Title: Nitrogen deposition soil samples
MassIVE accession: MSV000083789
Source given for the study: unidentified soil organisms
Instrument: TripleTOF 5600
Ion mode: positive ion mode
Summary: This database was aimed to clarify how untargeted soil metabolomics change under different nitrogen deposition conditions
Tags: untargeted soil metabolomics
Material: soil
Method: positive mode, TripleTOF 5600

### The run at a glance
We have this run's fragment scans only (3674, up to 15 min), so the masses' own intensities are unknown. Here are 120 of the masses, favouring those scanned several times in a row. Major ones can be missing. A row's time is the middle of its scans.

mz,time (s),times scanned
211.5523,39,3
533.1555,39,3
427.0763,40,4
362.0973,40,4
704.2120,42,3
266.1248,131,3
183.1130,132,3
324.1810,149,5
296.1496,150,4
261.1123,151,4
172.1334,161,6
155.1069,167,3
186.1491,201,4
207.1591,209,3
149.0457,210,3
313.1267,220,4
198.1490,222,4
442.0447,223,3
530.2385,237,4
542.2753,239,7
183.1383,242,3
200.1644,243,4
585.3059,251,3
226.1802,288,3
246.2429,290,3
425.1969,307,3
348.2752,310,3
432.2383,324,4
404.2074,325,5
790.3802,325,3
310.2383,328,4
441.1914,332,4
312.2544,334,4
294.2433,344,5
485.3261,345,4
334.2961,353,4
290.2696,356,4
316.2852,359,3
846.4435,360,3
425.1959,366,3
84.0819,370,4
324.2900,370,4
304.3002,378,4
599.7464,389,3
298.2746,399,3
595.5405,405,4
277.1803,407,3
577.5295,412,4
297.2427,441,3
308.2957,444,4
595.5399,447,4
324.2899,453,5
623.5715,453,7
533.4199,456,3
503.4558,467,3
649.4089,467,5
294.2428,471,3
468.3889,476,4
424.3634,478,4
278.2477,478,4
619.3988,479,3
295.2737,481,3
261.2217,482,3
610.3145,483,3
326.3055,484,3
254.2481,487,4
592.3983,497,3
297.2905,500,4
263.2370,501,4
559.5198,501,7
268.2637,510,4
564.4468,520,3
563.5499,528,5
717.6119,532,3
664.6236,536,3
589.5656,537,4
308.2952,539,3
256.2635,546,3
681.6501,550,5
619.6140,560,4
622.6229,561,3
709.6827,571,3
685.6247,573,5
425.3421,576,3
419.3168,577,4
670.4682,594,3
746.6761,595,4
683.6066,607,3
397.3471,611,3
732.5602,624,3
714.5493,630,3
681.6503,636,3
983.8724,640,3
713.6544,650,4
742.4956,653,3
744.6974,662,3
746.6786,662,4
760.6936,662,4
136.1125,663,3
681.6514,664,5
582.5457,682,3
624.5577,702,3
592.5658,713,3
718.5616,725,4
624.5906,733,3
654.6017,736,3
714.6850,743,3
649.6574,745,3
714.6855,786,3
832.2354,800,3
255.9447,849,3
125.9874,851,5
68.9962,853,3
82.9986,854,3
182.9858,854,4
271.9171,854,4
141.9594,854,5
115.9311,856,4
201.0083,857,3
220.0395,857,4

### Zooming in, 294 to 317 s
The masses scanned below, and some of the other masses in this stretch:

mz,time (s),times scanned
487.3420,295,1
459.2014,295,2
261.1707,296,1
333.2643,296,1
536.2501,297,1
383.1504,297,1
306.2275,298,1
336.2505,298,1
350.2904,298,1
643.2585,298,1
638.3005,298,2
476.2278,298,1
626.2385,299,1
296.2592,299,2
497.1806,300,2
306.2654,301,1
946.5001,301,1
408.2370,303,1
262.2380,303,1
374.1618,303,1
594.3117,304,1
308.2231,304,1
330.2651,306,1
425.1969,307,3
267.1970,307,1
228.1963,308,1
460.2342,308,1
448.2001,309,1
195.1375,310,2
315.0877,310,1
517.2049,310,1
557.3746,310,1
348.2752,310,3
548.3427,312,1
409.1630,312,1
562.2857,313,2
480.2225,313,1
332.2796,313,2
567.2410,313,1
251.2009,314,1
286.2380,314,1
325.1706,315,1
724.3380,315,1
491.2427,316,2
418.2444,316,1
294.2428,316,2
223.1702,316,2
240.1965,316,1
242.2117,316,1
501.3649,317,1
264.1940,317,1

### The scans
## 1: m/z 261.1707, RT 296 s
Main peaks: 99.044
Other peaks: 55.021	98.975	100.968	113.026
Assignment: [M+H]+ of C13H24O5; best candidate, uncertain: 2-[2-(2-butoxyethoxy)ethoxy]ethyl prop-2-enoate, C=CC(=O)OCCOCCOCCOCCCC. Likely class: Carboxylic acids and derivatives.
Chance of each structure for C13H24O5 [M+H]+:
  64% 2-[2-(2-butoxyethoxy)ethoxy]ethyl prop-2-enoate, C=CC(=O)OCCOCCOCCOCCCC
  36% not listed
Peak assignments:
  m/z 99.044 C5H7O2+ loss of C8H18O3

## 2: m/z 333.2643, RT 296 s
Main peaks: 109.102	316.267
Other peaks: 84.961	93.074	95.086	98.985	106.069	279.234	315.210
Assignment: Losses from the precursor: 3 H2O to 279.234. By mass alone: 109.102 C8H13+. Formula: undetermined. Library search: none.

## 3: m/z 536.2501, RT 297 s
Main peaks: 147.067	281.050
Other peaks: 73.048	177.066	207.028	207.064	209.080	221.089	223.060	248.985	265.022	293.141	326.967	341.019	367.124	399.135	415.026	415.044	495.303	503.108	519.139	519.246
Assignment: Likely siloxane background ion.

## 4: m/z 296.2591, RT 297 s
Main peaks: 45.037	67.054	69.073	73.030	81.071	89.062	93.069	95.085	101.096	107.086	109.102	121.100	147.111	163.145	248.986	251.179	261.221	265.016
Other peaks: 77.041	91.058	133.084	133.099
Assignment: The ion is C18H34NO2+.
Peak assignments:
  m/z 67.054 C5H7+
  m/z 81.071 C6H9+
  m/z 93.069 C7H9+
  m/z 95.085 C7H11+
  m/z 101.096 C6H13O+ loss of C12H21NO
  m/z 107.086 C8H11+ loss of C10H23NO2
  m/z 109.102 C8H13+ loss of C10H21NO2
  m/z 121.100 C9H13+ loss of C9H21NO2
  m/z 261.221 C18H29O+ loss of H2O + NH3

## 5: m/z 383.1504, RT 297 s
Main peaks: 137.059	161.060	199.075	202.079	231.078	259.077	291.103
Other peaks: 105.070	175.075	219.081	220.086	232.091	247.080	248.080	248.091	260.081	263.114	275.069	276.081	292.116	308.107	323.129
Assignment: C22H23O6+; most likely C22H24O7 as [M+H-H2O]+. No structure assigned. A better scan would help confirm this.
Peak assignments:
  m/z 105.070 C8H9+
  m/z 137.059 C8H9O2+
  m/z 161.060 C10H9O2+
  m/z 175.075 C11H11O2+
  m/z 199.075 C13H11O2+ loss of C9H12O4
  m/z 219.081 C16H11O+ loss of C6H12O5
  m/z 291.103 C19H15O3+ loss of C3H8O3
  m/z 323.129 C20H19O4+ loss of C2H4O2

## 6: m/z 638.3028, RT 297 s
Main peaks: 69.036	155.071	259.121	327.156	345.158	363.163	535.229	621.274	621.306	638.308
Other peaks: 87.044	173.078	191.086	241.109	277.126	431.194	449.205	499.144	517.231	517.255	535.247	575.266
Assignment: The ion is C28H48NO15+. Likely class: Carboxylic acids and derivatives. A better scan would help confirm this.
Peak assignments:
  m/z 87.044 C4H7O2+
  m/z 155.071 C8H11O3+
  m/z 191.086 C15H11+
  m/z 241.109 C12H17O5+
  m/z 277.126 C19H17O2+
  m/z 363.163 C16H27O9+
  m/z 431.194 C20H31O10+
  m/z 449.205 C20H33O11+ loss of C8H15NO4
  m/z 517.231 C24H37O12+ loss of C4H11NO3
  m/z 575.266 C27H43O13+ loss of CH5NO2
  m/z 621.274 C28H45O15+ loss of NH3
  m/z 638.308 precursor

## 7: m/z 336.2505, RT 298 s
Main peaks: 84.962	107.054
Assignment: Ion formula probably C18H35NNaO3+. This ion alone may not settle the call.

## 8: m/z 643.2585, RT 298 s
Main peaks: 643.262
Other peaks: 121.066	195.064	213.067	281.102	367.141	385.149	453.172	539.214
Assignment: [M+Na]+ of C28H44O15, probably CC(O)CC(=O)OC(C)CC(=O)OC(C)CC(=O)OC(C)CC(=O)OC(C)CC(=O)OC(C)CC(=O)OC(C)CC(=O)O. Likely class: Carboxylic acids and derivatives.
Chance of each structure for C28H44O15 [M+Na]+:
  76% CC(O)CC(=O)OC(C)CC(=O)OC(C)CC(=O)OC(C)CC(=O)OC(C)CC(=O)OC(C)CC(=O)OC(C)CC(=O)O
  24% not listed
Peak assignments:
  m/z 121.066 C8H9O+
  m/z 367.141 C18H23O8+
  m/z 453.172 C20H30NaO10+ loss of C8H14O5
  m/z 643.262 precursor

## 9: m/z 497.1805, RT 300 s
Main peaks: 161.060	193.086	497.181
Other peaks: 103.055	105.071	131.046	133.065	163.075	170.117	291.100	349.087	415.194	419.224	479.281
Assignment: C25H30NaO9+; most likely C25H30O9 as [M+Na]+. No structure assigned.
Chance of each structure for C25H30O9 [M+Na]+:
  6% COc1cc(C(OC)C(COC(C)=O)Oc2ccc(C=CCOC(C)=O)cc2OC)ccc1O (in silico)
  3% COCC=Cc1ccc(OC(COC(C)=O)C(OC(C)=O)c2ccc(O)c(OC)c2)c(OC)c1 (in silico)
  3% COc1ccc(C(OC(C)=O)C(COC(C)=O)Oc2ccc(C(C)OC(C)=O)cc2)cc1OC
  88% not listed
Peak assignments:
  m/z 103.055 C8H7+
  m/z 105.071 C8H9+
  m/z 131.046 C7H8NaO+
  m/z 133.065 C9H9O+
  m/z 161.060 C10H9O2+
  m/z 497.181 precursor

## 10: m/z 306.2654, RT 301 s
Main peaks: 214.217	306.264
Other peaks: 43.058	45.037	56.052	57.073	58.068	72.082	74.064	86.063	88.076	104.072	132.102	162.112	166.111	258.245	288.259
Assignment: Ion formula probably C16H36NO4+.
Chance of each structure for C16H35NO4 [M+H]+:
  9% 3-[decyl(2,3-dihydroxypropyl)amino]propane-1,2-diol, CCCCCCCCCCN(CC(O)CO)CC(O)CO
  6% CCCCCCCCCC[N+]([O-])(CCO)CCOCCO (in silico)
  85% not listed
Peak assignments:
  m/z 88.076 C4H10NO+
  m/z 104.072 C4H10NO2+
  m/z 132.102 C6H14NO2+ loss of C10H22O2
  m/z 162.112 C7H16NO3+ loss of C9H20O
  m/z 214.217 C13H28NO+ loss of C3H8O3
  m/z 258.245 C15H32NO2+ loss of CH4O2
  m/z 306.264 precursor

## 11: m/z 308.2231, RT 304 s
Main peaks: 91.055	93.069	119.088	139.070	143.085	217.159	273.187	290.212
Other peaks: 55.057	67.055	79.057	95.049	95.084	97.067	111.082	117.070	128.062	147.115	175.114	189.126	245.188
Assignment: The ion is C18H30NO3+.
Peak assignments:
  m/z 67.055 C5H7+
  m/z 91.055 C7H7+
  m/z 93.069 C7H9+
  m/z 95.049 C6H7O+
  m/z 95.084 C7H11+
  m/z 111.082 C7H11O+ loss of C11H19NO2
  m/z 117.070 C9H9+ loss of C9H21NO3
  m/z 143.085 C11H11+
  m/z 189.126 C13H17O+ loss of C5H13NO2
  m/z 217.159 C15H21O+ loss of C3H9NO2
  m/z 273.187 C18H25O2+ loss of H2O + NH3
  m/z 290.212 C18H28NO2+ loss of H2O

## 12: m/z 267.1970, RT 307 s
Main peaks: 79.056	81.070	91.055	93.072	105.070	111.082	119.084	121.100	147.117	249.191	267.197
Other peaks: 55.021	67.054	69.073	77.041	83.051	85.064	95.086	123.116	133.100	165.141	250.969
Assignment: C16H27O3+; most likely C16H26O3 as [M+H]+. No structure assigned.
Peak assignments:
  m/z 67.054 C5H7+
  m/z 79.056 C6H7+ loss of C10H20O3
  m/z 81.070 C6H9+ loss of C10H18O3
  m/z 85.064 C5H9O+ loss of C11H18O2
  m/z 91.055 C7H7+ loss of C9H20O3
  m/z 93.072 C7H9+ loss of C9H18O3
  m/z 95.086 C7H11+ loss of C9H16O3
  m/z 105.070 C8H9+ loss of C8H18O3
  m/z 111.082 C7H11O+ loss of C9H16O2
  m/z 119.084 C9H11+ loss of C7H16O3
  m/z 121.100 C9H13+ loss of C7H14O3
  m/z 123.116 C9H15+ loss of C7H12O3
  m/z 147.117 C11H15+ loss of C5H12O3
  m/z 267.197 precursor

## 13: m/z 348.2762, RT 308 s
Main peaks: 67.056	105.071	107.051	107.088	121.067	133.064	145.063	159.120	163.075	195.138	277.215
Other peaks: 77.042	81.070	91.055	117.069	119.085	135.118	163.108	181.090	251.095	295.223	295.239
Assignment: Ion formula probably C18H38NO5+. A better scan would help confirm this.
Peak assignments:
  m/z 67.056 C5H7+
  m/z 81.070 C6H9+
  m/z 91.055 C7H7+
  m/z 105.071 C8H9+
  m/z 107.051 C7H7O+
  m/z 117.069 C9H9+
  m/z 119.085 C9H11+
  m/z 133.064 C9H9O+
  m/z 135.118 C10H15+
  m/z 163.075 C10H11O2+
  m/z 277.215 C18H29O2+

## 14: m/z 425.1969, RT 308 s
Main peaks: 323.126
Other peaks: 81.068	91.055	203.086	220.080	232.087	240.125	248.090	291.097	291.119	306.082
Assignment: The ion is C25H29O6+. A better scan would help confirm this.
Peak assignments:
  m/z 203.086 C16H11+
  m/z 291.119 C23H15+
  m/z 323.126 C20H19O4+ loss of C5H10O2

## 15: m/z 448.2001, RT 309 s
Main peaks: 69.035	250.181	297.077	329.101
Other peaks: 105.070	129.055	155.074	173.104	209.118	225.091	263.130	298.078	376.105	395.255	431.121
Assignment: By mass alone: 105.070 C8H9+, 69.035 C4H5O+. Formula: undetermined. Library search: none.

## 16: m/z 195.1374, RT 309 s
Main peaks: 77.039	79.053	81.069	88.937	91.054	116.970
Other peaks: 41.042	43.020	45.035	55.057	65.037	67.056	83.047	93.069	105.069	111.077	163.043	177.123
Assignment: C12H19O2+; most likely C12H18O2 as [M+H]+. No structure assigned.
Peak assignments:
  m/z 45.035 C2H5O+ loss of C10H14O
  m/z 77.039 C6H5+ loss of C6H14O2
  m/z 79.053 C6H7+ loss of C6H12O2
  m/z 81.069 C6H9+ loss of C6H10O2
  m/z 91.054 C7H7+ loss of C5H12O2
  m/z 93.069 C7H9+ loss of C5H10O2
  m/z 105.069 C8H9+ loss of C4H10O2

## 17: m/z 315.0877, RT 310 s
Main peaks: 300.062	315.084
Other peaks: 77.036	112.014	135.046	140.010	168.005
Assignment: C17H14O6, seen as [M+H]+. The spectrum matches Pectolinarigenin, COc1ccc(-c2cc(=O)c3c(O)c(OC)c(O)cc3o2)cc1 (MSI level 2).
Peak assignments:
  m/z 135.046 C8H7O2+ loss of C9H8O4
  m/z 315.084 precursor

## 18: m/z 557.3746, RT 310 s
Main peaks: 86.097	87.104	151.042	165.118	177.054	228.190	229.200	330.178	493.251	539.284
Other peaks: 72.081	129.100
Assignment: By mass alone: 86.097 C5H12N+, 72.081 C4H10N+. Formula: undetermined. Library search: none.

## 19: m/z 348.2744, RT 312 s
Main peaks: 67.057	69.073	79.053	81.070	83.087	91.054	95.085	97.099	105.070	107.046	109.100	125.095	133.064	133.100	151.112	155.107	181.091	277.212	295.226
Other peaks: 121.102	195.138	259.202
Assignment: Ion formula probably C18H38NO5+.
Peak assignments:
  m/z 79.053 C6H7+
  m/z 81.070 C6H9+
  m/z 83.087 C6H11+
  m/z 91.054 C7H7+
  m/z 95.085 C7H11+
  m/z 105.070 C8H9+
  m/z 109.100 C8H13+
  m/z 121.102 C9H13+
  m/z 151.112 C10H15O+
  m/z 155.107 C9H15O2+
  m/z 295.226 C18H31O3+ loss of 2 H2O + NH3

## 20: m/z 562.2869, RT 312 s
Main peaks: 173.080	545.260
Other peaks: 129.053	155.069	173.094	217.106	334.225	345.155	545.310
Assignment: Ion formula probably C26H44NO12+.
Peak assignments:
  m/z 155.069 C8H11O3+
  m/z 173.080 C8H13O4+
  m/z 217.106 C10H17O5+
  m/z 334.225 C16H32NO6+
  m/z 345.155 C16H25O8+
  m/z 545.260 C26H41O12+ loss of NH3

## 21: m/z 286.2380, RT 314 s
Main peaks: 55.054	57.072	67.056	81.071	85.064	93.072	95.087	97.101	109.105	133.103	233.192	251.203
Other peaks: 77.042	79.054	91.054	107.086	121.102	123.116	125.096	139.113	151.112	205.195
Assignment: The ion is C16H32NO3+.
Peak assignments:
  m/z 55.054 C4H7+
  m/z 57.072 C4H9+
  m/z 79.054 C6H7+
  m/z 81.071 C6H9+
  m/z 85.064 C5H9O+
  m/z 91.054 C7H7+
  m/z 93.072 C7H9+
  m/z 95.087 C7H11+ loss of C9H21NO3
  m/z 97.101 C7H13+ loss of C9H19NO3
  m/z 107.086 C8H11+
  m/z 121.102 C9H13+
  m/z 123.116 C9H15+ loss of C7H17NO3
  m/z 125.096 C8H13O+ loss of C8H19NO2
  m/z 133.103 C10H13+
  m/z 139.113 C9H15O+ loss of C7H17NO2
  m/z 151.112 C10H15O+
  m/z 205.195 C15H25+
  m/z 233.192 C16H25O+ loss of 2 H2O + NH3
  m/z 251.203 C16H27O2+ loss of H2O + NH3

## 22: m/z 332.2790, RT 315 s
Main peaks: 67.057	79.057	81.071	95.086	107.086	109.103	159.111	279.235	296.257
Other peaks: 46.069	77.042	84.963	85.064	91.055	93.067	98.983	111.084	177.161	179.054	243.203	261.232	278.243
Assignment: Ion formula probably C18H38NO4+.
Peak assignments:
  m/z 81.071 C6H9+
  m/z 85.064 C5H9O+
  m/z 91.055 C7H7+
  m/z 95.086 C7H11+
  m/z 107.086 C8H11+
  m/z 109.103 C8H13+
  m/z 279.235 C18H31O2+ loss of 2 H2O + NH3
  m/z 296.257 C18H34NO2+ loss of 2 H2O

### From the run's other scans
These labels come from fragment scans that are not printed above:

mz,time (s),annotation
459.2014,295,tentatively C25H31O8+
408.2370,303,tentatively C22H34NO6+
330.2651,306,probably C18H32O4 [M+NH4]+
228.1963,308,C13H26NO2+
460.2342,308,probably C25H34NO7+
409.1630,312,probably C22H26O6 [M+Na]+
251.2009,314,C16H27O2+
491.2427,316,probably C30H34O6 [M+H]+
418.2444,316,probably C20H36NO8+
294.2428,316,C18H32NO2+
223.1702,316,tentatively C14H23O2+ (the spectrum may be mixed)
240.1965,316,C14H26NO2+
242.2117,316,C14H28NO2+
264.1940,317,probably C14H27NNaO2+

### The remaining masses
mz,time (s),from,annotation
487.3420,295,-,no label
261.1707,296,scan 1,"tentatively 2-[2-(2-butoxyethoxy)ethoxy]ethyl prop-2-enoate, C13H24O5 [M+H]+, usually a lab contaminant"
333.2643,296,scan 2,no label
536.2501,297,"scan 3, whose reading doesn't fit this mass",no label
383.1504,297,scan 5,probably C22H24O7 [M+H-H2O]+
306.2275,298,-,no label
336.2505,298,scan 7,tentatively C18H35NNaO3+
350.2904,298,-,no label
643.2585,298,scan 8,"likely CC(O)CC(=O)OC(C)CC(=O)OC(C)CC(=O)OC(C)CC(=O)OC(C)CC(=O)OC(C)CC(=O)OC(C)CC(=O)O, C28H44O15 [M+Na]+, usually a lab contaminant"
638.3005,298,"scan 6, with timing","probably [M+NH4]+ of the molecule that gives 643.2585 (C28H44O15), usually a lab contaminant"
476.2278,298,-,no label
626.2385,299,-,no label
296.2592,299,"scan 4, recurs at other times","C18H34NO2+ (perhaps background, or a peak's tail)"
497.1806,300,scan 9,probably C25H30O9 [M+Na]+
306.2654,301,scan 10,tentatively C16H36NO4+
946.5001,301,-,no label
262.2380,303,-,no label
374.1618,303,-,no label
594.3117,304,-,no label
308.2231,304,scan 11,C18H30NO3+
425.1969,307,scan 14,probably C25H29O6+
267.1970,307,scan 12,probably C16H26O3 [M+H]+
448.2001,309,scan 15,no label
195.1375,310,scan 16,probably C12H18O2 [M+H]+
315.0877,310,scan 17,"putatively Pectolinarigenin, C17H14O6 [M+H]+"
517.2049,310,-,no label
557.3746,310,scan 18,no label
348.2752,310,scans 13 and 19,tentatively C18H38NO5+
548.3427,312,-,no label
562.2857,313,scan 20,tentatively C26H44NO12+
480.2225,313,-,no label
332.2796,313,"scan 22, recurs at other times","tentatively C18H38NO4+ (perhaps background, or a peak's tail)"
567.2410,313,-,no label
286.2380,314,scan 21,C16H32NO3+
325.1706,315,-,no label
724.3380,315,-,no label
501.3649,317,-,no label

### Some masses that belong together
- At 298 s, 2 masses probably come from one molecule, likely CC(O)CC(=O)OC(C)CC(=O)OC(C)CC(=O)OC(C)CC(=O)OC(C)CC(=O)OC(C)CC(=O)OC(C)CC(=O)O (C28H44O15), usually a lab contaminant: 643.2585 [M+Na]+ and 638.3005 [M+NH4]+.